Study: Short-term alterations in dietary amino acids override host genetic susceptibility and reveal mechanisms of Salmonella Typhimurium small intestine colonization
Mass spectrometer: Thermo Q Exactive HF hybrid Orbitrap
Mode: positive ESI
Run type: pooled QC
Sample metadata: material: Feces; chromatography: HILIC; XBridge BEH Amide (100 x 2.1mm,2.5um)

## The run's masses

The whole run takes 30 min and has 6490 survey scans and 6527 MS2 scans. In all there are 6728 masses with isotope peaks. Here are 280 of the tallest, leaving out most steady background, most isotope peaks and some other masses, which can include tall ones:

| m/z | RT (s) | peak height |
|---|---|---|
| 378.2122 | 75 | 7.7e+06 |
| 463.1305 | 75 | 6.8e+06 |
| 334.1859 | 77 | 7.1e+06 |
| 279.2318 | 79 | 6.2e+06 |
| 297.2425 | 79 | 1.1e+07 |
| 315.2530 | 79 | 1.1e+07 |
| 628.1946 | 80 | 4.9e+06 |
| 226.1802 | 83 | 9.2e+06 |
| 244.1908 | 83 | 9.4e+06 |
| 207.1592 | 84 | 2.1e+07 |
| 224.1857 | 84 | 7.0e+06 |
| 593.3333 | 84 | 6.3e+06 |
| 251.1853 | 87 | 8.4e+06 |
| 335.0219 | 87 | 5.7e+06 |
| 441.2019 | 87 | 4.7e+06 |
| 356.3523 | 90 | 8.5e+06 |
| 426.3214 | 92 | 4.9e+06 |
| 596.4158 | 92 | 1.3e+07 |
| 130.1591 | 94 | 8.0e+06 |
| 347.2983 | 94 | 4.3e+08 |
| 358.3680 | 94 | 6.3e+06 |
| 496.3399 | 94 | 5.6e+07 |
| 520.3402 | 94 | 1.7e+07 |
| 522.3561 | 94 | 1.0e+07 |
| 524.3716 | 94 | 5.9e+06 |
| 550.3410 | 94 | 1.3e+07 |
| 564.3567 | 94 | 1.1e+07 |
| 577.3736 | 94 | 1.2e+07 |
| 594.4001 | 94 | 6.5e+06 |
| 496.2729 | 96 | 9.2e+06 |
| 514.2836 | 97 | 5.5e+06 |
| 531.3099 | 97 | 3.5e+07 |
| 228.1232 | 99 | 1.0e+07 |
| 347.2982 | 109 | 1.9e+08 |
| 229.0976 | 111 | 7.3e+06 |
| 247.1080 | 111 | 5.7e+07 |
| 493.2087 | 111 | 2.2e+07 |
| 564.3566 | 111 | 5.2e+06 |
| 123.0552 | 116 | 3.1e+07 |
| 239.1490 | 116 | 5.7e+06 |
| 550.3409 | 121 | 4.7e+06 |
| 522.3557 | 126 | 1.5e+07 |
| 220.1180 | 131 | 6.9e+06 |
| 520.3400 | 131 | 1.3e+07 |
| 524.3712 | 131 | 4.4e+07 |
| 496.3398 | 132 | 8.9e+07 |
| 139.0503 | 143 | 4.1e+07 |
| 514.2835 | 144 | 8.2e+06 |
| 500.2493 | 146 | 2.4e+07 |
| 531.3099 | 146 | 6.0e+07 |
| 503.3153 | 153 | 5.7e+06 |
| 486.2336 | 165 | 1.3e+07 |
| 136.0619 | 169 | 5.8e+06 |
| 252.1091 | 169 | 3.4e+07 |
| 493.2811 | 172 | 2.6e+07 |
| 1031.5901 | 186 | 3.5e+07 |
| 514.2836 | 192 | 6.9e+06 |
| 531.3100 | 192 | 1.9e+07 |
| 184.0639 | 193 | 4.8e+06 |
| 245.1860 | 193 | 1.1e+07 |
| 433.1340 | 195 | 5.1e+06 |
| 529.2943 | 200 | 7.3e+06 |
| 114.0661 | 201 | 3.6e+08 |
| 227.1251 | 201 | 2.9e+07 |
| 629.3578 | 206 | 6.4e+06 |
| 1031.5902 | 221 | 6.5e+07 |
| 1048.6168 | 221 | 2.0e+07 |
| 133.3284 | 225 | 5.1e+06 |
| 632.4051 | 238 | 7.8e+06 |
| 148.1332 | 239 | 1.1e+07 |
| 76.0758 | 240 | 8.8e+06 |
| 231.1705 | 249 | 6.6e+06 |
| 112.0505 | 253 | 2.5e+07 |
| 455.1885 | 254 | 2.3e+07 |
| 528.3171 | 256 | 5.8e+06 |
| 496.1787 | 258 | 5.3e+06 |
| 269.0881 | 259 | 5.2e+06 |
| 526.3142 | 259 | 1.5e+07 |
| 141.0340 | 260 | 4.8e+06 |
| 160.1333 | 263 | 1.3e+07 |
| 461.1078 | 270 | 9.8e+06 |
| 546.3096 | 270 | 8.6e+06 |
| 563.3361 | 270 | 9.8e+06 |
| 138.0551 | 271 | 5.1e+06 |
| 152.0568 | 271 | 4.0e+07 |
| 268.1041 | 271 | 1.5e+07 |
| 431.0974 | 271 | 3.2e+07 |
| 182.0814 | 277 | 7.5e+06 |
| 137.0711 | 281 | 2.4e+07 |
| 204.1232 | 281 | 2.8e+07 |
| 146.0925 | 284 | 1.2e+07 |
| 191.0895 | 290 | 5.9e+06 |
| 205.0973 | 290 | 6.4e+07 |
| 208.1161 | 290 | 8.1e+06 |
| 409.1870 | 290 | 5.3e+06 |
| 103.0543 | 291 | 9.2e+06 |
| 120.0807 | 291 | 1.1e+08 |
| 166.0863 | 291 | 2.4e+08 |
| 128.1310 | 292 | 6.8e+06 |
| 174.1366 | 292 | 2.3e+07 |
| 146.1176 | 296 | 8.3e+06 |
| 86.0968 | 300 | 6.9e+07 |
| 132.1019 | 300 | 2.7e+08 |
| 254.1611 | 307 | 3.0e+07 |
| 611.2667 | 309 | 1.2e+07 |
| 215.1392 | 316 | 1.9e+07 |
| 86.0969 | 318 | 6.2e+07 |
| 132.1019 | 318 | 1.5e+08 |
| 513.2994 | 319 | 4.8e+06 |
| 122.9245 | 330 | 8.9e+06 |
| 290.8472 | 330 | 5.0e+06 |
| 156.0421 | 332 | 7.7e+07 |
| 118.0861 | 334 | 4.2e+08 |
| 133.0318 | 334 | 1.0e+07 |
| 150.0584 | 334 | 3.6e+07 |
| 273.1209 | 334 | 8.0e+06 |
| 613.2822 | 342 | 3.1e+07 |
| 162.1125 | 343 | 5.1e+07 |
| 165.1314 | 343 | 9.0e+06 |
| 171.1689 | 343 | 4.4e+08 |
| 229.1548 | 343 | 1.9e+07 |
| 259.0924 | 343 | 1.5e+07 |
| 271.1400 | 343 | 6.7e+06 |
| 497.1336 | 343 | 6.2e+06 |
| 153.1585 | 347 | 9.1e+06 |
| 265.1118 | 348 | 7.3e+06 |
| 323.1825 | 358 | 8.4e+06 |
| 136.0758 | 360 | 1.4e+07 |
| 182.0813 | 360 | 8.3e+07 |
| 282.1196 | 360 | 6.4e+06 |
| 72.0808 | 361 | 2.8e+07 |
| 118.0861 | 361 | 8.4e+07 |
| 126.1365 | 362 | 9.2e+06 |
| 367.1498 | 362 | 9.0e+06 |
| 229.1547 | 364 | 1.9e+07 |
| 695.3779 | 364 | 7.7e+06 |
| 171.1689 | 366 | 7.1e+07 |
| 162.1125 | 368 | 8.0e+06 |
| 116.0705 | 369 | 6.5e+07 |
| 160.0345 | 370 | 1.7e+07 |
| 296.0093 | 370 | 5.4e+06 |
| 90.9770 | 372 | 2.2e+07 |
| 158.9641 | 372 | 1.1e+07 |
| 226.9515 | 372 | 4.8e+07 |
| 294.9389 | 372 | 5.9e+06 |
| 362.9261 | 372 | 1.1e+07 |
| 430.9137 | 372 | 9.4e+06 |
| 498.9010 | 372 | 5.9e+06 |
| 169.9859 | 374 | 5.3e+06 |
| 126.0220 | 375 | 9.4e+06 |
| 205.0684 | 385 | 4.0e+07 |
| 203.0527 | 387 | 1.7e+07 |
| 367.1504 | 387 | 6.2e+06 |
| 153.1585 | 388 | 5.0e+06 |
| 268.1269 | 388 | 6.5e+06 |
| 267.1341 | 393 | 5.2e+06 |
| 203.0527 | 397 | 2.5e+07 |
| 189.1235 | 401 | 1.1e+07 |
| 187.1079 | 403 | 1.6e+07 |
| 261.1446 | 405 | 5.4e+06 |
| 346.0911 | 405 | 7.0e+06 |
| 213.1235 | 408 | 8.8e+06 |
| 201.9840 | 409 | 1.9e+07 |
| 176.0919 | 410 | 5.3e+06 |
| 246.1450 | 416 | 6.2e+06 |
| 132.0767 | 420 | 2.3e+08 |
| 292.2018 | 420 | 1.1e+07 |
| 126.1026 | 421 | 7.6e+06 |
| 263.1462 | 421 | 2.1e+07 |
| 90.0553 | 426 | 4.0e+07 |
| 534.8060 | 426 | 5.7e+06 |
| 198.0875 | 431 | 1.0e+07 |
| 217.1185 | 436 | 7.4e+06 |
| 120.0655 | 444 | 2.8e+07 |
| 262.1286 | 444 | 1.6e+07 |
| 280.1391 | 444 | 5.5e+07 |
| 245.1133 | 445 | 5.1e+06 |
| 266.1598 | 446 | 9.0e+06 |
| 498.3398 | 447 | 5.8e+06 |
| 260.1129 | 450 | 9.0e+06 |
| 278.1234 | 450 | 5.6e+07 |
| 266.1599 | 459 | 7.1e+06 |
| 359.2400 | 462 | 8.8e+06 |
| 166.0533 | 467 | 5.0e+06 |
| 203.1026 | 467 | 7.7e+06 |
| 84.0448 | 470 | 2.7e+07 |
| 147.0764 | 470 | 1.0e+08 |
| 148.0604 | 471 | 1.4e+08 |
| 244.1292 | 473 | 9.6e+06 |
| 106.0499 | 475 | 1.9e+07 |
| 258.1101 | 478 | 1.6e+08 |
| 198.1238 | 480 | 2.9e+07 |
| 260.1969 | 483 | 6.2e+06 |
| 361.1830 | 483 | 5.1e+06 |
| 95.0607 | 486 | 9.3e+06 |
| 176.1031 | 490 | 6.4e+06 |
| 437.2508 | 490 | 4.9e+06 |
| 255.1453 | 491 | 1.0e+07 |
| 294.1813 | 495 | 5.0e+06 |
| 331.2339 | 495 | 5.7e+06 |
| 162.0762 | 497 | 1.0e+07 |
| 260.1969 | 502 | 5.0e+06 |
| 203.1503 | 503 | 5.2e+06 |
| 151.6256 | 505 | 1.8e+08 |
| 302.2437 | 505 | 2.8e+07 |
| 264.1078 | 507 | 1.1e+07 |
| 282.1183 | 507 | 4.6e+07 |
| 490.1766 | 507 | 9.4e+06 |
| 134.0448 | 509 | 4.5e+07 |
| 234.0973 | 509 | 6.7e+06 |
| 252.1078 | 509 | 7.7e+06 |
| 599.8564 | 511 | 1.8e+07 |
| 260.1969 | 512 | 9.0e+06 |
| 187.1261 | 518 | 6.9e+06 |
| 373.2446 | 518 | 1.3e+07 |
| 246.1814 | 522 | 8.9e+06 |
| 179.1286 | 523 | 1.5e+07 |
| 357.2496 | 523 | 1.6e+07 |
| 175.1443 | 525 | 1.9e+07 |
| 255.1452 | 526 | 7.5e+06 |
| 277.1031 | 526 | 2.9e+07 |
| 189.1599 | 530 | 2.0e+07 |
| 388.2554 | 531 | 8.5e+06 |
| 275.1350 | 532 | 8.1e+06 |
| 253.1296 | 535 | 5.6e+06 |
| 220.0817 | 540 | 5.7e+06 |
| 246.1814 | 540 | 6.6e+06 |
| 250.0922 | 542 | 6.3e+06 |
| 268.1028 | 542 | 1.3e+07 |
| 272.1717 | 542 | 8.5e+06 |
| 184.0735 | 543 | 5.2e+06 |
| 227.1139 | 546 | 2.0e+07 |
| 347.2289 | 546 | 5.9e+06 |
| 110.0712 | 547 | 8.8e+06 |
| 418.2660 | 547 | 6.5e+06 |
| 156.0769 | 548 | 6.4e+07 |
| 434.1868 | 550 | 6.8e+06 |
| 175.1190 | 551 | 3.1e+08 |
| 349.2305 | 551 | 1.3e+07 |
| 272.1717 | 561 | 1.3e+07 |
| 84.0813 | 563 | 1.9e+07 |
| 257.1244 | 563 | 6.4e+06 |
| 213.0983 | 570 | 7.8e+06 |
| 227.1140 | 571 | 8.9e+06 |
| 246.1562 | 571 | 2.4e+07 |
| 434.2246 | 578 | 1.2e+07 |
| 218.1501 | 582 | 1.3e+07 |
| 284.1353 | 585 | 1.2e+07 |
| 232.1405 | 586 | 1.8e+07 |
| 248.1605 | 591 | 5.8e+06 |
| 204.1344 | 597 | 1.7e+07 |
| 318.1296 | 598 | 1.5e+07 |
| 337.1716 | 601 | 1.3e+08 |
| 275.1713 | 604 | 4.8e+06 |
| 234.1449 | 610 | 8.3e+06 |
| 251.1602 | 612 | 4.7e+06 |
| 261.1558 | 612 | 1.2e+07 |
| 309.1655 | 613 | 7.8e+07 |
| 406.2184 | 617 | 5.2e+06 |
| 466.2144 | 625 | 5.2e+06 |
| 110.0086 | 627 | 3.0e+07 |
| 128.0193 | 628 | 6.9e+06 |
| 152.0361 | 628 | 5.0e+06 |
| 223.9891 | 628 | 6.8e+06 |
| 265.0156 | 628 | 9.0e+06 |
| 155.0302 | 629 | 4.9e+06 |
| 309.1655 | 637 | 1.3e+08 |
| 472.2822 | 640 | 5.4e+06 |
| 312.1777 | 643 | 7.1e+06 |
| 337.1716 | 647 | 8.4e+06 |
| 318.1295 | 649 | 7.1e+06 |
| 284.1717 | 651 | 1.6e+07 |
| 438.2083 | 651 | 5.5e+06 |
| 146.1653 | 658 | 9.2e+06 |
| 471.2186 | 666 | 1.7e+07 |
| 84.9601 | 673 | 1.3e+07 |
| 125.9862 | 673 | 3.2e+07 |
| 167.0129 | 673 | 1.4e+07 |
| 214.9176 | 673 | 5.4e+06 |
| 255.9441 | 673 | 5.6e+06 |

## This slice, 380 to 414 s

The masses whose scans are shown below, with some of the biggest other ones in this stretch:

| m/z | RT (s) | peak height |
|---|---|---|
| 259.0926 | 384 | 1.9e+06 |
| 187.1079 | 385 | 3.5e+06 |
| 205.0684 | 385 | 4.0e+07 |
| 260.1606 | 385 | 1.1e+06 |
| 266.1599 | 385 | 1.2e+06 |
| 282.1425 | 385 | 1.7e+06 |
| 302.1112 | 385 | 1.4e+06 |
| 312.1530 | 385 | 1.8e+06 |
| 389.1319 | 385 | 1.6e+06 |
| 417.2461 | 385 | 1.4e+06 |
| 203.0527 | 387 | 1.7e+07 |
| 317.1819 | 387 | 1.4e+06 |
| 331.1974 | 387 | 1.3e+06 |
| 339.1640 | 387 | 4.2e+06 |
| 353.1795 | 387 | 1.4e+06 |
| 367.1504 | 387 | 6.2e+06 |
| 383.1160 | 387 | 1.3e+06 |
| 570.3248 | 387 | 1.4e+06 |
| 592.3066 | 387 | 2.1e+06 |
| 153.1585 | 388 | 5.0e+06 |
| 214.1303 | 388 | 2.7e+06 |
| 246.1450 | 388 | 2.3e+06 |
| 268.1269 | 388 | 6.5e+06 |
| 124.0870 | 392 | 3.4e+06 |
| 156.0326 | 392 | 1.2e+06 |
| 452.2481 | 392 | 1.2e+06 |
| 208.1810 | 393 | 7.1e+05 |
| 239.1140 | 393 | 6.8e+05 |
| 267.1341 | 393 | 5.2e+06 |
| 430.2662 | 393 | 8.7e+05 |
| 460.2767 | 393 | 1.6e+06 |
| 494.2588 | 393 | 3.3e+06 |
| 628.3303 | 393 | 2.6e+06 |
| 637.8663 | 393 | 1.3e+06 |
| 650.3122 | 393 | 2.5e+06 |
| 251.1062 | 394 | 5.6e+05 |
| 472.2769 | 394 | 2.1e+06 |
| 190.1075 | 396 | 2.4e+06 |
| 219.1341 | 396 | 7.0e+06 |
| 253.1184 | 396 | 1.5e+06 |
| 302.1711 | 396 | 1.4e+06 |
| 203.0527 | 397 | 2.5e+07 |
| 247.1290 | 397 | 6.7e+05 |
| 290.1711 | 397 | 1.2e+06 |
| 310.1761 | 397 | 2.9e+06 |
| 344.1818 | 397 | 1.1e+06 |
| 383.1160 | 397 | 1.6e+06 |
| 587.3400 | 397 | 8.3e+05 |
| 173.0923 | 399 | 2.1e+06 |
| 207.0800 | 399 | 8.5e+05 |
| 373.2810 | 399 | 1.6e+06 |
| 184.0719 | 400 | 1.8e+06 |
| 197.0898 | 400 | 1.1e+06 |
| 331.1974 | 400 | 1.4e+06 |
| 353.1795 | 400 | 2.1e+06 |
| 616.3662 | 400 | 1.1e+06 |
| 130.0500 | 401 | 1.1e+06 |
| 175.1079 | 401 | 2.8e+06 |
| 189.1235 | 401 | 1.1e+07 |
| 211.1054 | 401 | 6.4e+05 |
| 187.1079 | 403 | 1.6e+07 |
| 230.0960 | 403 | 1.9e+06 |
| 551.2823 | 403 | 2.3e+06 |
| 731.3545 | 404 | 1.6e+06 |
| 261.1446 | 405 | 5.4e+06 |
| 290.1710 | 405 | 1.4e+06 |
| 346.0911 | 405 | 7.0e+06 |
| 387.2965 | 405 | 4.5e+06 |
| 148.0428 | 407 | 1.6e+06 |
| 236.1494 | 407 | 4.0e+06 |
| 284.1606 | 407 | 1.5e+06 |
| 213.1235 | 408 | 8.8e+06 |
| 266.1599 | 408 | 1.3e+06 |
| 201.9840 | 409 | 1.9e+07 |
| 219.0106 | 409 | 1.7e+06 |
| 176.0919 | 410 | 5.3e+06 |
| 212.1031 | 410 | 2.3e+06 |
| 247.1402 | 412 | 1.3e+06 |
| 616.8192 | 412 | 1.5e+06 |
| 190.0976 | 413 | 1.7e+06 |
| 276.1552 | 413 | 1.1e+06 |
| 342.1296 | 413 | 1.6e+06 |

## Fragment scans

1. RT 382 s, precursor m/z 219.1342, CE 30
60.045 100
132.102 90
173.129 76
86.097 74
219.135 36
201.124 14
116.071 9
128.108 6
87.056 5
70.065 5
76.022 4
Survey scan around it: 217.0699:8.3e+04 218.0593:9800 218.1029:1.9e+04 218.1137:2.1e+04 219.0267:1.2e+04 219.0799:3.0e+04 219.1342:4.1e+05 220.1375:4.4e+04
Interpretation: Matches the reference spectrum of Serylleucine. Formula C9H18N2O4, ion [M+H]+, structure CC(C)CC(NC(=O)C(N)CO)C(=O)O. A positional isomer or stereoisomer could give the same spectrum. Class: Organic acids and derivatives > Carboxylic acids and derivatives.
Assigned peaks:
  219.135 C9H19N2O4+ (precursor)
  201.124 C9H17N2O3+ (H2O lost)
  173.129 C8H17N2O2+ (CH2O2 lost)
  132.102 C6H14NO2+ (C3H5NO2 lost)
  128.108 C7H14NO+ (C2H5NO3 lost)
  87.056 C3H7N2O+
  86.097 C5H12N+
  70.065 C4H8N+
  60.045 C2H6NO+

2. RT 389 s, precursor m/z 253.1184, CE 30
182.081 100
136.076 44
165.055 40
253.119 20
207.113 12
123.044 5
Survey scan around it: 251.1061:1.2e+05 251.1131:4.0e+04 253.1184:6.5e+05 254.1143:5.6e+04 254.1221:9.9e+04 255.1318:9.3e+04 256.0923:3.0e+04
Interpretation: C12H17N2O4+; most likely C12H16N2O4 as [M+H]+. No structure assigned. Confidence 0.99. Class: Carboxylic acids and derivatives.
Possible structures for C12H16N2O4 [M+H]+ (probability):
  CC(N)C(=O)NC(Cc1ccc(O)cc1)C(=O)O 50%
  CNCC(=O)NC(Cc1ccc(O)cc1)C(=O)O 3%
  something else 47%
Assigned peaks:
  253.119 C12H17N2O4+ (precursor)
  207.113 C11H15N2O2+ (CH2O2 lost)
  182.081 C9H12NO3+ (C3H5NO lost)
  165.055 C9H9O3+ (C3H8N2O lost)
  136.076 C8H10NO+
  123.044 C7H7O2+

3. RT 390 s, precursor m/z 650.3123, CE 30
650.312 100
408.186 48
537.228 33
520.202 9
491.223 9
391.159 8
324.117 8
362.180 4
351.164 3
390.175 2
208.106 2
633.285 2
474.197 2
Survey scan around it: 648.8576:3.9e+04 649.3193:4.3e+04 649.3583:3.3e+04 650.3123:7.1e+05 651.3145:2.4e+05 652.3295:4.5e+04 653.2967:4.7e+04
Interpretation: C27H45N7NaO10+; most likely C27H45N7O10 as [M+Na]+. No structure assigned. Confidence 0.94.
Assigned peaks:
  650.312 C27H45N7NaO10+ (precursor)
  633.285 C27H42N6NaO10+ (NH3 lost)
  537.228 C21H34N6NaO9+
  520.202 C21H31N5NaO9+
  491.223 C20H32N6NaO7+
  474.197 C20H29N5NaO7+
  351.164 C14H24N4NaO5+
  324.117 C12H19N3NaO6+
  208.106 C8H15N3NaO2+

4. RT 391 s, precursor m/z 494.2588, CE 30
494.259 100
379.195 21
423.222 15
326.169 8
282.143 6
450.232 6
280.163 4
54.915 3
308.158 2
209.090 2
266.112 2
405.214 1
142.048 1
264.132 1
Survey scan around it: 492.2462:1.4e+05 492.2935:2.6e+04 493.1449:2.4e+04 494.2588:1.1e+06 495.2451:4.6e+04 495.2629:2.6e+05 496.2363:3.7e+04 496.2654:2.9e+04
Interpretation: C21H37N5NaO7+; most likely C21H37N5O7 as [M+Na]+. No structure assigned. Confidence 0.99. Class: Polypeptides.
Assigned peaks:
  494.259 C21H37N5NaO7+ (precursor)
  450.232 C19H33N5NaO6+ (C2H4O lost)
  423.222 C18H32N4NaO6+ (C3H5NO lost)
  405.214 C20H29N4O5+
  379.195 C16H28N4NaO5+
  326.169 C13H25N3NaO5+
  308.158 C13H23N3NaO4+
  282.143 C11H21N3NaO4+
  280.163 C12H23N3NaO3+
  266.112 C10H17N3NaO4+
  264.132 C11H19N3NaO3+
  209.090 C8H14N2NaO3+
  142.048 C4H9NNaO3+

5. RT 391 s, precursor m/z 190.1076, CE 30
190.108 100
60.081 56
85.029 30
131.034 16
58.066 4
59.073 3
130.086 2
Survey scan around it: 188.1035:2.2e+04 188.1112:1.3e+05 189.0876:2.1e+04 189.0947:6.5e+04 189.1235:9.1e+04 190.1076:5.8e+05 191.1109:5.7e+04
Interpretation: The ion is C8H16NO4+. Confidence 1.00.
Assigned peaks:
  190.108 C8H16NO4+ (precursor)
  131.034 C5H7O4+ (C3H9N lost)
  130.086 C6H12NO2+ (C2H4O2 lost)
  85.029 C4H5O2+
  60.081 C3H10N+
  58.066 C3H8N+

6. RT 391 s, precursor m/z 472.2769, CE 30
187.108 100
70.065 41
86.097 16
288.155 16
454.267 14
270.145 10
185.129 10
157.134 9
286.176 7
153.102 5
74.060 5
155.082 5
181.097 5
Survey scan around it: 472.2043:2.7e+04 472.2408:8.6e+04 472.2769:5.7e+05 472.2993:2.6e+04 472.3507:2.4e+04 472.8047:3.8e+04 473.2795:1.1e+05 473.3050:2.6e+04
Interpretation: Elutes with scan 4, and together they fit one molecule, C21H37N5O7, as [M+Na]+ there and [M+H]+ here. The ion is then C21H38N5O7+.
Possible structures for C21H37N5O7 [M+H]+ (probability):
  CC(C)CC(N)C(=O)NC(C)C(=O)NC(C(=O)N1CCCC1C(=O)NC(C)C(=O)O)C(C)O (in silico) 8%
  CCC(C)C(N)C(=O)NC(C)C(=O)NC(C(=O)N1CCCC1C(=O)NC(C)C(=O)O)C(C)O (in silico) 3%
  something else 89%
Assigned peaks:
  454.267 C21H36N5O6+ (H2O lost)
  288.155 C12H22N3O5+
  286.176 C13H24N3O4+
  270.145 C12H20N3O4+
  187.108 C8H15N2O3+
  185.129 C9H17N2O2+
  181.097 C9H13N2O2+
  157.134 C8H17N2O+
  155.082 C7H11N2O2+
  153.102 C8H13N2O+
  86.097 C5H12N+
  74.060 C3H8NO+
  70.065 C4H8N+

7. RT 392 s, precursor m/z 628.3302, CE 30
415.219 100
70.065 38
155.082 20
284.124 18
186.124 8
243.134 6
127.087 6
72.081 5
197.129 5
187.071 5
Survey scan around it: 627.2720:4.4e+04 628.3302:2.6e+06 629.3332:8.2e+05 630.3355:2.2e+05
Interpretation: Comes out with scan 3, and the two masses fit one molecule, C27H45N7O10, as [M+Na]+ there and [M+H]+ here. So this ion is probably C27H46N7O10+.
Assigned peaks:
  415.219 C18H31N4O7+
  284.124 C12H18N3O5+
  243.134 C11H19N2O4+
  197.129 C10H17N2O2+
  187.071 C7H11N2O4+
  186.124 C8H16N3O2+
  155.082 C7H11N2O2+
  127.087 C6H11N2O+
  72.081 C4H10N+
  70.065 C4H8N+

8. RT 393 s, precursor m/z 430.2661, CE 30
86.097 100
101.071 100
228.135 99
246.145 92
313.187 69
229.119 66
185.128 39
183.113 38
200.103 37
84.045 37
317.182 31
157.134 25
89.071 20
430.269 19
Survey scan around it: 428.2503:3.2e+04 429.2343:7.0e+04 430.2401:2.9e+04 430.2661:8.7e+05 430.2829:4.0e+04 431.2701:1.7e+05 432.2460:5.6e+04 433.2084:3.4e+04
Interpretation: C19H36N5O6+; most likely C19H35N5O6 as [M+H]+. No structure assigned. Confidence 1.00. Class: Carboxylic acids and derivatives.
Possible structures for C19H35N5O6 [M+H]+ (probability):
  CCC(C)C(N)C(=O)NC(C)C(=O)NC(CCC(N)=O)C(=O)NC(C(=O)O)C(C)C (in silico) 20%
  something else 80%
Assigned peaks:
  430.269 C19H36N5O6+ (precursor)
  317.182 C13H25N4O5+
  313.187 C14H25N4O4+
  246.145 C10H20N3O4+
  229.119 C10H17N2O4+
  228.135 C10H18N3O3+
  200.103 C8H14N3O3+
  185.128 C9H17N2O2+
  183.113 C9H15N2O2+
  157.134 C8H17N2O+
  101.071 C4H9N2O+
  89.071 C3H9N2O+
  86.097 C5H12N+
  84.045 C4H6NO+

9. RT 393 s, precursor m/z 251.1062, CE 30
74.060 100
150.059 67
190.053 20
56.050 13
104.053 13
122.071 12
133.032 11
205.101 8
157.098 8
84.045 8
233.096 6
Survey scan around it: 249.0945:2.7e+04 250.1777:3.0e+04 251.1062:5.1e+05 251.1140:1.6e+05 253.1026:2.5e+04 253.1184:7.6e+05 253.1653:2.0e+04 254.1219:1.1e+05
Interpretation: Thr-Met, C9H18N2O4S, [M+H]+, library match (level 2). SMILES CC(O)C(N)C(=O)NC(CCSC)C(=O)O. Class: Organic acids and derivatives > Carboxylic acids and derivatives.
Assigned peaks:
  233.096 C9H17N2O3S+ (H2O lost)
  205.101 C8H17N2O2S+ (CH2O2 lost)
  190.053 C7H12NO3S+ (C2H7NO lost)
  157.098 C7H13N2O2+ (C2H6O2S lost)
  150.059 C5H12NO2S+ (*NC(CCSC)C(=O)O)
  133.032 C5H9O2S+ (*C(CCSC)C(=O)O)
  104.053 C4H10NS+
  84.045 C4H6NO+
  74.060 C3H8NO+
  56.050 C3H6N+

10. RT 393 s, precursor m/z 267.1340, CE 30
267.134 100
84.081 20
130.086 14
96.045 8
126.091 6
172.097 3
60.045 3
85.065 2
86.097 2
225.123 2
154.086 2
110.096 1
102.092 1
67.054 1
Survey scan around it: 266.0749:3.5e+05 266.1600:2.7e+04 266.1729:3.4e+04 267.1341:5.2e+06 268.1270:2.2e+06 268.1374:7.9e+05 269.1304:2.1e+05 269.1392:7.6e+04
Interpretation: C13H19N2O4+; most likely C13H18N2O4 as [M+H]+. No structure assigned. Confidence 0.73. Class: Carboxylic acids and derivatives.
Possible structures for C13H18N2O4 [M+H]+ (probability):
  CC(=O)NC(CCCCn1ccc(=O)cc1)C(=O)O (in silico) 12%
  CC(=O)NC(CCCC[n+]1cccc(O)c1)C(=O)[O-] (in silico) 3%
  something else 85%
Assigned peaks:
  267.134 C13H19N2O4+ (precursor)
  225.123 C11H17N2O3+ (C2H2O lost)
  172.097 C8H14NO3+ (C5H5NO lost)
  154.086 C8H12NO2+
  130.086 C6H12NO2+
  126.091 C7H12NO+
  110.096 C7H12N+
  102.092 C5H12NO+
  96.045 C5H6NO+
  86.097 C5H12N+
  85.065 C5H9O+
  84.081 C5H10N+
  67.054 C5H7+
  60.045 C2H6NO+

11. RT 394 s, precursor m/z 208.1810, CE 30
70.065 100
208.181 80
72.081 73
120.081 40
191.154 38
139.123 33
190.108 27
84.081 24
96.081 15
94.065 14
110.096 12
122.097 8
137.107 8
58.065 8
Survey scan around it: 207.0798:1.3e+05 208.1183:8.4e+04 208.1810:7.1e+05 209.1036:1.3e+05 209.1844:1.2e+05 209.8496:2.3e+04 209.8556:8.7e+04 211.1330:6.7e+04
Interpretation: The ion is C12H22N3+. Confidence 0.99.
Assigned peaks:
  208.181 C12H22N3+ (precursor)
  191.154 C12H19N2+ (NH3 lost)
  139.123 C8H15N2+ (C4H7N lost)
  137.107 C8H13N2+ (C4H9N lost)
  122.097 C8H12N+ (C4H10N2 lost)
  120.081 C8H10N+ (C4H12N2 lost)
  110.096 C7H12N+ (C5H10N2 lost)
  96.081 C6H10N+
  94.065 C6H8N+
  84.081 C5H10N+
  72.081 C4H10N+
  70.065 C4H8N+
  58.065 C3H8N+

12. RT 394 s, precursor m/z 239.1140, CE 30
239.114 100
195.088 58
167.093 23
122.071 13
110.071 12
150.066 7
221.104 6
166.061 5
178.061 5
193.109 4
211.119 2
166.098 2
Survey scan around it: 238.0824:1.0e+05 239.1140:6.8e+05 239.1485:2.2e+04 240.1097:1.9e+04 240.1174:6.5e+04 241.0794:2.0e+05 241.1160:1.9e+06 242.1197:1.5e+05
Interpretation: C10H15N4O3+; most likely C10H14N4O3 as [M+H]+. No structure assigned. Confidence 0.89. Class: Carboxylic acids and derivatives.
Possible structures for C10H14N4O3 [M+H]+ (probability):
  CC(O)C1NC(=O)C(Cc2cnc[nH]2)NC1=O (in silico) 16%
  something else 84%
Assigned peaks:
  239.114 C10H15N4O3+ (precursor)
  221.104 C10H13N4O2+ (H2O lost)
  211.119 C9H15N4O2+ (CO lost)
  195.088 C8H11N4O2+ (C2H4O lost)
  193.109 C9H13N4O+ (CH2O2 lost)
  178.061 C8H8N3O2+ (C2H7NO lost)
  167.093 C7H11N4O+ (C3H4O2 lost)
  166.098 C8H12N3O+ (C2H3NO2 lost)
  166.061 C7H8N3O2+ (C3H7NO lost)
  150.066 C7H8N3O+ (C3H7NO2 lost)
  122.071 C6H8N3+
  110.071 C5H8N3+

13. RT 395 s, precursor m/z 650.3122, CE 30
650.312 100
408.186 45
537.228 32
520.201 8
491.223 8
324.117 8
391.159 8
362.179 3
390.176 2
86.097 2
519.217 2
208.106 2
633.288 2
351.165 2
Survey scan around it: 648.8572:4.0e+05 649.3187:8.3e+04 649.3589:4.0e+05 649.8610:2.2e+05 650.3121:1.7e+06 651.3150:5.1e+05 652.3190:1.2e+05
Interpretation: C27H45N7NaO10+; most likely C27H45N7O10 as [M+Na]+. No structure assigned. Confidence 0.94.
Assigned peaks:
  650.312 C27H45N7NaO10+ (precursor)
  537.228 C21H34N6NaO9+
  520.201 C21H31N5NaO9+
  519.217 C21H32N6NaO8+
  491.223 C20H32N6NaO7+
  351.165 C15H27O9+
  324.117 C12H19N3NaO6+
  208.106 C8H15N3NaO2+
  86.097 C5H12N+

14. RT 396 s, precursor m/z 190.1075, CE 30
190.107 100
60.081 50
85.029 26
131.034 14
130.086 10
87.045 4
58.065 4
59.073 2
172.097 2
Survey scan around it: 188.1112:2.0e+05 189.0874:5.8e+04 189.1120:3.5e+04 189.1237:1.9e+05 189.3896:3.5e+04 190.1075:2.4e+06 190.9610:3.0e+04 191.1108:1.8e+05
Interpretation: The ion is C8H16NO4+. Confidence 1.00.
Assigned peaks:
  190.107 C8H16NO4+ (precursor)
  172.097 C8H14NO3+ (H2O lost)
  131.034 C5H7O4+ (C3H9N lost)
  130.086 C6H12NO2+ (C2H4O2 lost)
  87.045 C4H7O2+
  85.029 C4H5O2+
  60.081 C3H10N+
  58.065 C3H8N+

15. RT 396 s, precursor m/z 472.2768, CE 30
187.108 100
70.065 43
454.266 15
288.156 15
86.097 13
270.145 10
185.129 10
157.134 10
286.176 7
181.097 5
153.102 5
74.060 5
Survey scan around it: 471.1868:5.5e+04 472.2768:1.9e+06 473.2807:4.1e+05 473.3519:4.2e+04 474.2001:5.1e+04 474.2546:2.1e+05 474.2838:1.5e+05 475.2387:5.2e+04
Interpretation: Elutes with scan 4, and the two masses fit one molecule, C21H37N5O7, as [M+Na]+ there and [M+H]+ here. The ion is then C21H38N5O7+.
Assigned peaks:
  454.266 C21H36N5O6+ (H2O lost)
  288.156 C12H22N3O5+
  286.176 C13H24N3O4+
  270.145 C12H20N3O4+
  187.108 C8H15N2O3+
  185.129 C9H17N2O2+
  181.097 C9H13N2O2+
  157.134 C8H17N2O+
  153.102 C8H13N2O+
  86.097 C5H12N+
  74.060 C3H8NO+
  70.065 C4H8N+

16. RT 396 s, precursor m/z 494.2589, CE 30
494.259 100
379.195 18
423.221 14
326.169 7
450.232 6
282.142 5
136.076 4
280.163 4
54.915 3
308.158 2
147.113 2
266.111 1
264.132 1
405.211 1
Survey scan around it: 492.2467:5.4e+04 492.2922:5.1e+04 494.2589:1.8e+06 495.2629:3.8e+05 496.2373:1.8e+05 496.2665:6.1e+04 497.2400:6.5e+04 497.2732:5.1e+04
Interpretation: C21H37N5NaO7+; most likely C21H37N5O7 as [M+Na]+. No structure assigned. Confidence 0.99. Class: Polypeptides.
Assigned peaks:
  494.259 C21H37N5NaO7+ (precursor)
  450.232 C19H33N5NaO6+ (C2H4O lost)
  423.221 C18H32N4NaO6+ (C3H5NO lost)
  405.211 C18H30N4NaO5+ (C3H7NO2 lost)
  379.195 C16H28N4NaO5+
  326.169 C13H25N3NaO5+
  282.142 C11H21N3NaO4+
  280.163 C12H23N3NaO3+
  266.111 C10H17N3NaO4+
  264.132 C11H19N3NaO3+
  147.113 C6H15N2O2+
  136.076 C8H10NO+

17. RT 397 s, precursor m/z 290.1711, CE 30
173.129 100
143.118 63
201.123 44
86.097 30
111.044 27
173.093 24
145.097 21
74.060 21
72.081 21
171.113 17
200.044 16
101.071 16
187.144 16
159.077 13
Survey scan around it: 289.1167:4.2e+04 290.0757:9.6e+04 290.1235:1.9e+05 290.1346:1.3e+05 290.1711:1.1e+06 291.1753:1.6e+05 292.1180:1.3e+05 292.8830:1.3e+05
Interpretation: C12H24N3O5+; most likely C12H23N3O5 as [M+H]+. No structure assigned. Confidence 0.93.
Assigned peaks:
  201.123 C9H17N2O3+ (C3H7NO2 lost)
  187.144 C9H19N2O2+
  173.129 C8H17N2O2+
  173.093 C7H13N2O3+
  171.113 C8H15N2O2+
  159.077 C6H11N2O3+
  145.097 C6H13N2O2+
  143.118 C7H15N2O+
  111.044 C6H7O2+
  101.071 C4H9N2O+
  86.097 C5H12N+
  74.060 C3H8NO+
  72.081 C4H10N+

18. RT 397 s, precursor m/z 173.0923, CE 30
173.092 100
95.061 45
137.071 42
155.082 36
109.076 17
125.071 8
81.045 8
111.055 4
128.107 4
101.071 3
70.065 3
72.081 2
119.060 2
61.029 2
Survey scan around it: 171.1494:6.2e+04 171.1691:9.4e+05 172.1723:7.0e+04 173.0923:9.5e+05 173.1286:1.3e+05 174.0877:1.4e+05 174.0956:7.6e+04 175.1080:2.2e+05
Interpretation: Appears at about the same time as scan 17, which has this ion among its fragments, so it may be a piece broken off in the ion source. From this scan alone: The ion is C7H13N2O3+. Confidence 1.00.
Assigned peaks:
  173.092 C7H13N2O3+ (precursor)
  155.082 C7H11N2O2+ (H2O lost)
  137.071 C7H9N2O+ (2 H2O lost)
  125.071 C6H9N2O+ (CH4O2 lost)
  119.060 C7H7N2+ (3 H2O lost)
  111.055 C5H7N2O+ (C2H6O2 lost)
  109.076 C6H9N2+ (CH2O2 + H2O lost)
  101.071 C4H9N2O+ (C3H4O2 lost)
  95.061 C5H7N2+ (C2H6O3 lost)
  81.045 C4H5N2+ (C3H8O3 lost)
  72.081 C4H10N+
  70.065 C4H8N+
  61.029 C2H5O2+

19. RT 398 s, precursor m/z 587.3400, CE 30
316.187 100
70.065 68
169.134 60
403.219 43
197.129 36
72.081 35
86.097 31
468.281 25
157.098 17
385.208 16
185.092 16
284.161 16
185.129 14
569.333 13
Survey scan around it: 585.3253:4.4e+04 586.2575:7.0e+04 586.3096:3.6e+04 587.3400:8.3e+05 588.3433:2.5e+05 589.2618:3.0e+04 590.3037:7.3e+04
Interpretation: C26H47N6O9+; most likely C26H46N6O9 as [M+H]+. No structure assigned. Confidence 0.99. Class: Polypeptides.
Assigned peaks:
  468.281 C22H38N5O6+
  403.219 C17H31N4O7+
  385.208 C17H29N4O6+
  316.187 C14H26N3O5+
  284.161 C13H22N3O4+
  197.129 C10H17N2O2+
  185.129 C9H17N2O2+
  185.092 C8H13N2O3+
  169.134 C9H17N2O+
  157.098 C7H13N2O2+
  86.097 C5H12N+
  72.081 C4H10N+
  70.065 C4H8N+

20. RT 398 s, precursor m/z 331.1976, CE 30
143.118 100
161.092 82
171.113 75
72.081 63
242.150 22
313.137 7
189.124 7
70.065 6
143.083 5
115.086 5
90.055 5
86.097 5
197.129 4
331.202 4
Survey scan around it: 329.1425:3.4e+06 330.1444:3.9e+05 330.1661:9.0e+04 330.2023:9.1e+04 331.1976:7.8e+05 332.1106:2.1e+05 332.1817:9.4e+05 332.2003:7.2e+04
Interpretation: C14H27N4O5+; most likely C14H26N4O5 as [M+H]+. No structure assigned. Confidence 0.98. Class: Polypeptides.
Possible structures for C14H26N4O5 [M+H]+ (probability):
  CC(N)C(=O)NC(C(=O)NC(C)C(=O)NC(C)C(=O)O)C(C)C (in silico) 20%
  CC(NC(=O)C(C)NC(=O)C(C)NC(=O)C(N)C(C)C)C(=O)O (in silico) 3%
  something else 77%
Assigned peaks:
  331.202 C14H27N4O5+ (precursor)
  242.150 C11H20N3O3+ (C3H7NO2 lost)
  197.129 C10H17N2O2+
  189.124 C8H17N2O3+
  171.113 C8H15N2O2+
  161.092 C6H13N2O3+
  143.118 C7H15N2O+
  115.086 C5H11N2O+
  90.055 C3H8NO2+
  86.097 C5H12N+
  72.081 C4H10N+
  70.065 C4H8N+

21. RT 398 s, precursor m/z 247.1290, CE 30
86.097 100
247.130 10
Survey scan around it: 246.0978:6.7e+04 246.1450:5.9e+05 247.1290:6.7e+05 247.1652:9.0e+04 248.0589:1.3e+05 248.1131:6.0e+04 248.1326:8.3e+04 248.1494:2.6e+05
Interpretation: C10H19N2O5+; most likely C10H18N2O5 as [M+H]+. No structure assigned. Confidence 0.94. Class: Carboxylic acids and derivatives.
Possible structures for C10H18N2O5 [M+H]+ (probability):
  Ile-Asp, CCC(C)C(N)C(=O)NC(CC(=O)O)C(=O)O 14%
  Leu-Asp, CC(C)CC(N)C(=O)NC(CC(=O)O)C(=O)O 12%
  Asp-Ile, CCC(C)C(NC(=O)C(N)CC(=O)O)C(=O)O 3%
  something else 71%
Assigned peaks:
  247.130 C10H19N2O5+ (precursor)
  86.097 C5H12N+

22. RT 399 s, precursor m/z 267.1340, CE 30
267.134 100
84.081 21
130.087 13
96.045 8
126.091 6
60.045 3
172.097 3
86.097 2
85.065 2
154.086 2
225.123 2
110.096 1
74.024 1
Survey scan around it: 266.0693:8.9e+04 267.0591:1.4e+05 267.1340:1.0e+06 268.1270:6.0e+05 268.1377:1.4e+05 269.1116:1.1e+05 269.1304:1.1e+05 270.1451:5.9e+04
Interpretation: C13H19N2O4+; most likely C13H18N2O4 as [M+H]+. No structure assigned. Confidence 0.73. Class: Carboxylic acids and derivatives.
Possible structures for C13H18N2O4 [M+H]+ (probability):
  CC(=O)NC(CCCCn1ccc(=O)cc1)C(=O)O (in silico) 12%
  CC(=O)NC(CCCC[n+]1cccc(O)c1)C(=O)[O-] (in silico) 3%
  something else 85%
Assigned peaks:
  267.134 C13H19N2O4+ (precursor)
  225.123 C11H17N2O3+ (C2H2O lost)
  172.097 C8H14NO3+ (C5H5NO lost)
  154.086 C8H12NO2+
  130.087 C6H12NO2+
  126.091 C7H12NO+
  110.096 C7H12N+
  96.045 C5H6NO+
  86.097 C5H12N+
  85.065 C5H9O+
  84.081 C5H10N+
  74.024 C2H4NO2+
  60.045 C2H6NO+

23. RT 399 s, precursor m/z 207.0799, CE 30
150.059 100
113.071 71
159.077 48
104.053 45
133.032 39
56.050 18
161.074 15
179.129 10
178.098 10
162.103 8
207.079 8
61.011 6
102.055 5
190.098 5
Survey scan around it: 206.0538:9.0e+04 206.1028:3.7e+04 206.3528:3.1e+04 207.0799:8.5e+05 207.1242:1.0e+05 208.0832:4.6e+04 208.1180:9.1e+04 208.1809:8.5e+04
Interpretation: Level 2: Glycyl-dl-methionine | C7H14N2O3S | [M+H]+ | CSCCC(NC(=O)CN)C(=O)O. Belongs to Organic acids and derivatives > Carboxylic acids and derivatives.
Assigned peaks:
  207.079 C7H15N2O3S+ (precursor)
  161.074 C6H13N2OS+ (CH2O2 lost)
  159.077 C6H11N2O3+ (CH4S lost)
  150.059 C5H12NO2S+ (*NC(CCSC)C(=O)O)
  133.032 C5H9O2S+ (*C(CCSC)C(=O)O)
  113.071 C5H9N2O+ (C2H6O2S lost)
  104.053 C4H10NS+
  102.055 C4H8NO2+
  61.011 C2H5S+
  56.050 C3H6N+

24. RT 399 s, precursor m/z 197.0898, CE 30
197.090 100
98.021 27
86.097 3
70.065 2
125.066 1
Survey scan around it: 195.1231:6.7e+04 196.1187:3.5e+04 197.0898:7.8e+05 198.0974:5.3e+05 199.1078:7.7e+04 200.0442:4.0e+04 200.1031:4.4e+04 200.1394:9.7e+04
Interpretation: The ion is C7H14N2NaO3+. Confidence 0.98.
Assigned peaks:
  197.090 C7H14N2NaO3+ (precursor)
  98.021 C2H5NNaO2+ (C5H9NO lost)
  86.097 C5H12N+
  70.065 C4H8N+

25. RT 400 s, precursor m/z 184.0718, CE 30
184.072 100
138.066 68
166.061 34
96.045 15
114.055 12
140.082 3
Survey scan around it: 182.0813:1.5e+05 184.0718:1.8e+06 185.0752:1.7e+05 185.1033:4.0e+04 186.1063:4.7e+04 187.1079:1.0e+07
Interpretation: C7H10N3O3+; most likely C7H9N3O3 as [M+H]+. No structure assigned. Confidence 0.96.
Assigned peaks:
  184.072 C7H10N3O3+ (precursor)
  166.061 C7H8N3O2+ (H2O lost)
  140.082 C6H10N3O+ (CO2 lost)
  138.066 C6H8N3O+ (CH2O2 lost)
  114.055 C5H8NO2+ (C2H2N2O lost)
  96.045 C5H6NO+ (C2H4N2O2 lost)

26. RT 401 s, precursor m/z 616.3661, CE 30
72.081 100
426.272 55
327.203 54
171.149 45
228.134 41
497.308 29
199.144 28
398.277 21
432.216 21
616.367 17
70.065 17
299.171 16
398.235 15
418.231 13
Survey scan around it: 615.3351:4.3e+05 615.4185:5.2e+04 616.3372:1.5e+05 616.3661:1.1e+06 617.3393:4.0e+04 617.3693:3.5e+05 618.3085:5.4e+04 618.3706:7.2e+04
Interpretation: C27H50N7O9+; most likely C27H49N7O9 as [M+H]+. No structure assigned. Confidence 0.94.
Possible structures for C27H49N7O9 [M+H]+ (probability):
  CC(NC(=O)C(NC(=O)CNC(=O)C(C)NC(=O)C(NC(=O)C(N)C(C)C)C(C)C)C(C)C)C(=O)NC(C(=O)O)C(C)O (in silico) 11%
  something else 89%
Assigned peaks:
  616.367 C27H50N7O9+ (precursor)
  497.308 C23H41N6O6+
  426.272 C20H36N5O5+
  418.231 C17H32N5O7+
  398.277 C19H36N5O4+
  398.235 C13H32N7O7+
  327.203 C15H27N4O4+
  228.134 C10H18N3O3+
  199.144 C10H19N2O2+
  171.149 C9H19N2O+
  72.081 C4H10N+
  70.065 C4H8N+

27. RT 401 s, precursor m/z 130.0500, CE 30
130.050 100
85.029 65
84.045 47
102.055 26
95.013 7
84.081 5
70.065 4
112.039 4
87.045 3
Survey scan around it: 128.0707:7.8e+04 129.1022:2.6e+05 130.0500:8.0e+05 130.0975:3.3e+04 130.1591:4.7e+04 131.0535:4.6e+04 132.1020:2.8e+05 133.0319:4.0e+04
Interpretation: The ion is C5H8NO3+. May be an in-source fragment. Confidence 0.99.
Assigned peaks:
  130.050 C5H8NO3+ (precursor)
  112.039 C5H6NO2+ (H2O lost)
  102.055 C4H8NO2+ (CO lost)
  95.013 C5H3O2+ (H2O + NH3 lost)
  87.045 C4H7O2+ (HNCO lost)
  85.029 C4H5O2+ (CH3NO lost)
  84.045 C4H6NO+ (CH2O2 lost)

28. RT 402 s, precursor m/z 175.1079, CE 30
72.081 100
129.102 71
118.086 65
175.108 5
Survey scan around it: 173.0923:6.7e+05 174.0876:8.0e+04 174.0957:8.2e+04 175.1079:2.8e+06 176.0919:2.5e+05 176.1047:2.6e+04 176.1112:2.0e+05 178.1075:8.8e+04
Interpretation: Putatively Gly-Val (C7H14N2O3, [M+H]+): CC(C)C(N=C(O)CN)C(=O)O The spectrum does not separate it from CC(CC(N)=O)NC(C)C(=O)O. Belongs to Organic acids and derivatives / Carboxylic acids and derivatives.
Assigned peaks:
  175.108 C7H15N2O3+ (precursor)
  129.102 C6H13N2O+ (CH2O2 lost)
  118.086 C5H12NO2+ (C2H3NO lost)
  72.081 C4H10N+

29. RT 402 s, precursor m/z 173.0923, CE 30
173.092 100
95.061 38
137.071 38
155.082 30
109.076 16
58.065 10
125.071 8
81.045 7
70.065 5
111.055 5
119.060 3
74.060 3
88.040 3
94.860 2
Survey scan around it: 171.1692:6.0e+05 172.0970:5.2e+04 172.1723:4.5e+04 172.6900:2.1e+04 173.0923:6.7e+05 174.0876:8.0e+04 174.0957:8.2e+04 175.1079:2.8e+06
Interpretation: Elutes with scan 17, which has this ion among its fragments, so it may be a piece formed before the scan. Without that clue: The ion is C7H13N2O3+. Confidence 1.00.
Assigned peaks:
  173.092 C7H13N2O3+ (precursor)
  155.082 C7H11N2O2+ (H2O lost)
  137.071 C7H9N2O+ (2 H2O lost)
  125.071 C6H9N2O+ (CH4O2 lost)
  119.060 C7H7N2+ (3 H2O lost)
  111.055 C5H7N2O+ (C2H6O2 lost)
  109.076 C6H9N2+ (CH2O2 + H2O lost)
  95.061 C5H7N2+ (C2H6O3 lost)
  88.040 C3H6NO2+ (C4H7NO lost)
  81.045 C4H5N2+ (C3H8O3 lost)
  74.060 C3H8NO+ (C4H5NO2 lost)
  70.065 C4H8N+
  58.065 C3H8N+

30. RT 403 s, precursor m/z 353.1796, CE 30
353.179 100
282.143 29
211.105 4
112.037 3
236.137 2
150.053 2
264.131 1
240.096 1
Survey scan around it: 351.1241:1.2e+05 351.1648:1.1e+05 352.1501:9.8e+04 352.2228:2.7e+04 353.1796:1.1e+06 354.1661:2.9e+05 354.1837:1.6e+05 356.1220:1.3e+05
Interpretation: Comes out with scan 20, and together they fit one molecule, C14H26N4O5, as [M+H]+ there and [M+Na]+ here. That would make the ion C14H26N4NaO5+.
Possible structures for C14H26N4O5 [M+Na]+ (probability):
  CC(NC(=O)C(C)NC(=O)C(C)NC(=O)C(N)C(C)C)C(=O)O (in silico) 5%
  CC(N)C(=O)NC(C(=O)NC(C)C(=O)NC(C)C(=O)O)C(C)C (in silico) 5%
  something else 90%
Assigned peaks:
  353.179 C14H26N4NaO5+ (precursor)
  282.143 C11H21N3NaO4+ (C3H5NO lost)
  264.131 C11H19N3NaO3+ (C3H7NO2 lost)
  240.096 C8H15N3NaO4+
  236.137 C10H19N3NaO2+
  211.105 C8H16N2NaO3+
  150.053 C6H9NNaO2+
  112.037 C3H7NNaO2+

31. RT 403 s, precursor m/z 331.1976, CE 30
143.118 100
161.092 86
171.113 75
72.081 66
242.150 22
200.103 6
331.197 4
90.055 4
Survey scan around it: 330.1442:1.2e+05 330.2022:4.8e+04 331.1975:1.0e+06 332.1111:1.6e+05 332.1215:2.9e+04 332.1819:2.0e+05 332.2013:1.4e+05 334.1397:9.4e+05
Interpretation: C14H27N4O5+; most likely C14H26N4O5 as [M+H]+. No structure assigned. Confidence 0.99. Class: Polypeptides.
Possible structures for C14H26N4O5 [M+H]+ (probability):
  CC(N)C(=O)NC(C(=O)NC(C)C(=O)NC(C)C(=O)O)C(C)C (in silico) 20%
  CC(NC(=O)C(C)NC(=O)C(C)NC(=O)C(N)C(C)C)C(=O)O (in silico) 3%
  something else 77%
Assigned peaks:
  331.197 C14H27N4O5+ (precursor)
  242.150 C11H20N3O3+ (C3H7NO2 lost)
  200.103 C8H14N3O3+
  171.113 C8H15N2O2+
  161.092 C6H13N2O3+
  143.118 C7H15N2O+
  90.055 C3H8NO2+
  72.081 C4H10N+

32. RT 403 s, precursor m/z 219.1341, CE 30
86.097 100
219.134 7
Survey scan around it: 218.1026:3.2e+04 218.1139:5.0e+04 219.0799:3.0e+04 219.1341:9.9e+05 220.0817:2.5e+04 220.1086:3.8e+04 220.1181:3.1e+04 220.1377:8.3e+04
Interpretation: The ion is C9H19N2O4+. Confidence 0.99. Class: Carboxylic acids and derivatives.
Assigned peaks:
  219.134 C9H19N2O4+ (precursor)
  86.097 C5H12N+

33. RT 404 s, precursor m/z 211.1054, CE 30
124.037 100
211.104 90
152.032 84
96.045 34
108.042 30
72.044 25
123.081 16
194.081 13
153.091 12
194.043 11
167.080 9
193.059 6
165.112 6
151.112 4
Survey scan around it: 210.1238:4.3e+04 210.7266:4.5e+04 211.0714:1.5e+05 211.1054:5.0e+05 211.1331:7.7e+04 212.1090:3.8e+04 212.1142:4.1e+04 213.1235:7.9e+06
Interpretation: Losses from the precursor: C3H9N to 152.032. Small ions: 165.112 C7H17O4+, 72.044 C3H6NO+. Formula candidates: C8H16N2NaO3+, score 0.45.

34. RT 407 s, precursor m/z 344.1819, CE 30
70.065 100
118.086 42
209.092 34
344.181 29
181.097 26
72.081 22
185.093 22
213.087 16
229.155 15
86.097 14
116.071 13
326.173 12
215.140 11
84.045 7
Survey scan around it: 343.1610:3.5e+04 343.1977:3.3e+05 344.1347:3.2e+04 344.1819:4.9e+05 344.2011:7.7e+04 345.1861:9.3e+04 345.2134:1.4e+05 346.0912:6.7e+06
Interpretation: C15H26N3O6+; most likely C15H25N3O6 as [M+H]+. No structure assigned. Confidence 0.95.
Possible structures for C15H25N3O6 [M+H]+ (probability):
  Glu-Pro-Val, CC(C)C(NC(=O)C1CCCN1C(=O)C(N)CCC(=O)O)C(=O)O 25%
  Glu-Val-Pro, CC(C)C(NC(=O)C(N)CCC(=O)O)C(=O)N1CCCC1C(=O)O 12%
  something else 63%
Assigned peaks:
  344.181 C15H26N3O6+ (precursor)
  229.155 C11H21N2O3+
  215.140 C10H19N2O3+
  213.087 C9H13N2O4+
  209.092 C10H13N2O3+
  185.093 C8H13N2O3+
  181.097 C9H13N2O2+
  118.086 C5H12NO2+
  116.071 C5H10NO2+
  86.097 C5H12N+
  84.045 C4H6NO+
  72.081 C4H10N+
  70.065 C4H8N+

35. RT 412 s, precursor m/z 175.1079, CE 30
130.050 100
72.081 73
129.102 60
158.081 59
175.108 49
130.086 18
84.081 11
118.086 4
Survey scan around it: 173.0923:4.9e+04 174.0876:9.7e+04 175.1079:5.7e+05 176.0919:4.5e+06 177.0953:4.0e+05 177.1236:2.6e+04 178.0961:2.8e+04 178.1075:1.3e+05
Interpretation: C7H15N2O3+; most likely C7H14N2O3 as [M+H]+. No structure assigned. Confidence 0.91. Class: Carboxylic acids and derivatives.
Possible structures for C7H14N2O3 [M+H]+ (probability):
  5-amino-2-(dimethylamino)-5-oxopentanoic acid, CN(C)C(CCC(N)=O)C(=O)O 7%
  Glutamine, N-ethyl-, CCNC(CCC(N)=O)C(=O)O 4%
  Theanine, CCNC(=O)CCC(N)C(=O)O 3%
  something else 86%
Assigned peaks:
  175.108 C7H15N2O3+ (precursor)
  158.081 C7H12NO3+ (NH3 lost)
  130.086 C6H12NO2+ (CH3NO lost)
  130.050 C5H8NO3+ (C2H7N lost)
  129.102 C6H13N2O+ (CH2O2 lost)
  118.086 C5H12NO2+ (C2H3NO lost)
  84.081 C5H10N+ (C2H5NO3 lost)
  72.081 C4H10N+

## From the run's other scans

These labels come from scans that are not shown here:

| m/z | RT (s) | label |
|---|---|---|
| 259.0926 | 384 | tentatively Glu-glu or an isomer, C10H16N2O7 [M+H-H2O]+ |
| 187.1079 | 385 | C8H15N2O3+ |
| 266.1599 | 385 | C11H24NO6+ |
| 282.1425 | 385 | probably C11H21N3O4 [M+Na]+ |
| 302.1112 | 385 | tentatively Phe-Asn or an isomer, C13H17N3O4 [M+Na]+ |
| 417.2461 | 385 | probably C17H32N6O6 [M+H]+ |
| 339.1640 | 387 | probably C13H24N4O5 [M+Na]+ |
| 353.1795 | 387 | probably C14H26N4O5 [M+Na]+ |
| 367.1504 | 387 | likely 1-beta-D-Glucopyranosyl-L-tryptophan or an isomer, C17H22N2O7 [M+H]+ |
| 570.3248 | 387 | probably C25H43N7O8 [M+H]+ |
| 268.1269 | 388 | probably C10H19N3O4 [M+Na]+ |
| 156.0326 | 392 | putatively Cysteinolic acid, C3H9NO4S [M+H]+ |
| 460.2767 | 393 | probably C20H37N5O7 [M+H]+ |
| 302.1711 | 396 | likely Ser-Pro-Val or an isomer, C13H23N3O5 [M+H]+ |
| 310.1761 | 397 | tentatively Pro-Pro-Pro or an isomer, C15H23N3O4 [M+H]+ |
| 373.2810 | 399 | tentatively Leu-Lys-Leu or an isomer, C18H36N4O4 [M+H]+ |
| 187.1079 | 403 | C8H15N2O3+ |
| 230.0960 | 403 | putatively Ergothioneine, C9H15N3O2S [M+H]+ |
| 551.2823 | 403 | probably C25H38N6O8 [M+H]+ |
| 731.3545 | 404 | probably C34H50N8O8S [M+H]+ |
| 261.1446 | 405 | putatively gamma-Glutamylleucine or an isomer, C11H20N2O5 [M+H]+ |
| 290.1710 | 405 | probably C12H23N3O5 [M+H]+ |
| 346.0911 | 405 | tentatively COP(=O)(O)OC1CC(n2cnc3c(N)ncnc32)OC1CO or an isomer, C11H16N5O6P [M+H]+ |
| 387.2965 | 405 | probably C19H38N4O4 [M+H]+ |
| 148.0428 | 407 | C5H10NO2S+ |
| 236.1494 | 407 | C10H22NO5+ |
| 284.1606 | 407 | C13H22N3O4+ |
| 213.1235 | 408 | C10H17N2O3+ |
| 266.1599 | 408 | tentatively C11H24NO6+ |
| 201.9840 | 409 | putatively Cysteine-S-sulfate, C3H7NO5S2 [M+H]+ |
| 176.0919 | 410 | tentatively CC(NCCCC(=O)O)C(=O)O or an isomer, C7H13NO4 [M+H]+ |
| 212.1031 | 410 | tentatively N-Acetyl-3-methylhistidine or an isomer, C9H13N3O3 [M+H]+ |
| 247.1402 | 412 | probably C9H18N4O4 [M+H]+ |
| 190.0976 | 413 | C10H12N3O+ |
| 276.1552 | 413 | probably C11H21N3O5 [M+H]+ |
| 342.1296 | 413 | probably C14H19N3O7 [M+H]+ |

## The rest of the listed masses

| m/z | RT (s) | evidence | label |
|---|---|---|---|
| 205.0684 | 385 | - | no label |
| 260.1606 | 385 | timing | probably [M+H]+ of the molecule that gives 282.1425 (C11H21N3O4) |
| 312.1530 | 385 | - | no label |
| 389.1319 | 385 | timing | probably [M+Na]+ of the molecule that gives 367.1504 (likely 1-beta-D-Glucopyranosyl-L-tryptophan or an isomer) |
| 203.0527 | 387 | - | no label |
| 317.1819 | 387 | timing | probably [M+H]+ of the molecule that gives 339.1640 (C13H24N4O5) |
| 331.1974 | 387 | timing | probably [M+H]+ of the molecule that gives 353.1795 (C14H26N4O5) |
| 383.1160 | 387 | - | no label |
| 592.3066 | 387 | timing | probably [M+Na]+ of the molecule that gives 570.3248 (C25H43N7O8) |
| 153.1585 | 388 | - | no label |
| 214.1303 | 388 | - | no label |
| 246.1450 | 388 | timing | probably [M+H]+ of the molecule that gives 268.1269 (C10H19N3O4) |
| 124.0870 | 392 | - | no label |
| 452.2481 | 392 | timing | probably [M+Na]+ of the molecule that gives 430.2662 (C19H35N5O6) |
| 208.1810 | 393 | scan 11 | C12H22N3+ |
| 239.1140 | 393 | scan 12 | probably C10H14N4O3 [M+H]+ |
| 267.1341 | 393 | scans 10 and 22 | probably C13H18N2O4 [M+H]+ |
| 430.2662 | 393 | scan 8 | probably C19H35N5O6 [M+H]+ |
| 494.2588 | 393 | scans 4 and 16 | probably C21H37N5O7 [M+Na]+ |
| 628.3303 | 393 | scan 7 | probably C27H45N7O10 [M+H]+ |
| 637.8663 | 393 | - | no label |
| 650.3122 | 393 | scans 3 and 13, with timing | probably [M+Na]+ of the molecule that gives 628.3303 (C27H45N7O10) |
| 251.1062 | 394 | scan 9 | putatively Thr-Met, C9H18N2O4S [M+H]+ |
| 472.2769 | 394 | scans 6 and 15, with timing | probably [M+H]+ of the molecule that gives 494.2588 (C21H37N5O7) |
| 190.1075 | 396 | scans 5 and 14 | C8H16NO4+ |
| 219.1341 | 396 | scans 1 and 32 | putatively Serylleucine or an isomer, C9H18N2O4 [M+H]+ |
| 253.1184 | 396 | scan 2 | probably C12H16N2O4 [M+H]+ |
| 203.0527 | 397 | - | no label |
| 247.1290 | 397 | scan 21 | probably C10H18N2O5 [M+H]+ |
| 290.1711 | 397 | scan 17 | probably C12H23N3O5 [M+H]+ |
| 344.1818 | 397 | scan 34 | probably C15H25N3O6 [M+H]+ |
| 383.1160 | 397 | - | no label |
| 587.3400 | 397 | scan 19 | probably C26H46N6O9 [M+H]+ |
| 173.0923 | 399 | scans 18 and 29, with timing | C7H13N2O3+, probably an in-source fragment of the molecule that gives 290.1711 (C12H23N3O5) |
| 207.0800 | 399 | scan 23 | putatively Glycyl-dl-methionine, C7H14N2O3S [M+H]+ |
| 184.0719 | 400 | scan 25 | probably C7H9N3O3 [M+H]+ |
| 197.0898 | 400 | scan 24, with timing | probably [M+Na]+ of the molecule that gives 175.1079 (putatively Gly-Val or an isomer) |
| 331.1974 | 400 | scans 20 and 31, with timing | probably [M+H]+ of the molecule that gives 353.1795 (C14H26N4O5) |
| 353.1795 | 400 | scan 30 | probably C14H26N4O5 [M+Na]+ |
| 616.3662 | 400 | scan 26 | probably C27H49N7O9 [M+H]+ |
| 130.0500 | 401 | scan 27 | C5H8NO3+ |
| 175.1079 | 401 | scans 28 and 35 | putatively Gly-Val or an isomer, C7H14N2O3 [M+H]+ |
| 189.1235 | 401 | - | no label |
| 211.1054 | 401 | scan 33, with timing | probably an in-source fragment of the molecule that gives 353.1795 (C14H26N4O5) |
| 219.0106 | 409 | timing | probably [M+NH4]+ of the molecule that gives 201.9840 (putatively Cysteine-S-sulfate) |
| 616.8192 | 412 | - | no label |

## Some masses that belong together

- At 385 s, 2 masses probably come from one molecule, C11H21N3O4: 282.1425 [M+Na]+ and 260.1606 [M+H]+.
- At 387 s, 2 masses probably come from one molecule, likely 1-beta-D-Glucopyranosyl-L-tryptophan or an isomer (C17H22N2O7): 367.1504 [M+H]+ and 389.1319 [M+Na]+.
- At 387 s, 2 masses probably come from one molecule, C13H24N4O5: 339.1640 [M+Na]+ and 317.1819 [M+H]+.
- At 387 s, 2 masses probably come from one molecule, C14H26N4O5: 353.1795 [M+Na]+ and 331.1974 [M+H]+.
- At 387 s, 2 masses probably come from one molecule, C25H43N7O8: 570.3248 [M+H]+ and 592.3066 [M+Na]+.
- At 388 s, 2 masses probably come from one molecule, C10H19N3O4: 268.1269 [M+Na]+ and 246.1450 [M+H]+.
- At 393 s, 2 masses probably come from one molecule, C21H37N5O7: 494.2588 [M+Na]+ and 472.2769 [M+H]+.
- At 393 s, 2 masses probably come from one molecule, C27H45N7O10: 628.3303 [M+H]+ and 650.3122 [M+Na]+.
- At 393 s, 2 masses probably come from one molecule, C19H35N5O6: 430.2662 [M+H]+ and 452.2481 [M+Na]+.
- At 397 s, 2 masses probably come from one molecule, C12H23N3O5: 290.1711 [M+H]+ and 173.0923 fragment.
- At 400 s, 3 masses probably come from one molecule, C14H26N4O5: 353.1795 [M+Na]+, 331.1974 [M+H]+ and 211.1054 fragment.
- At 401 s, 2 masses probably come from one molecule, putatively Gly-Val or an isomer (C7H14N2O3): 175.1079 [M+H]+ and 197.0898 [M+Na]+.
- At 409 s, 2 masses probably come from one molecule, putatively Cysteine-S-sulfate (C3H7NO5S2): 201.9840 [M+H]+ and 219.0106 [M+NH4]+.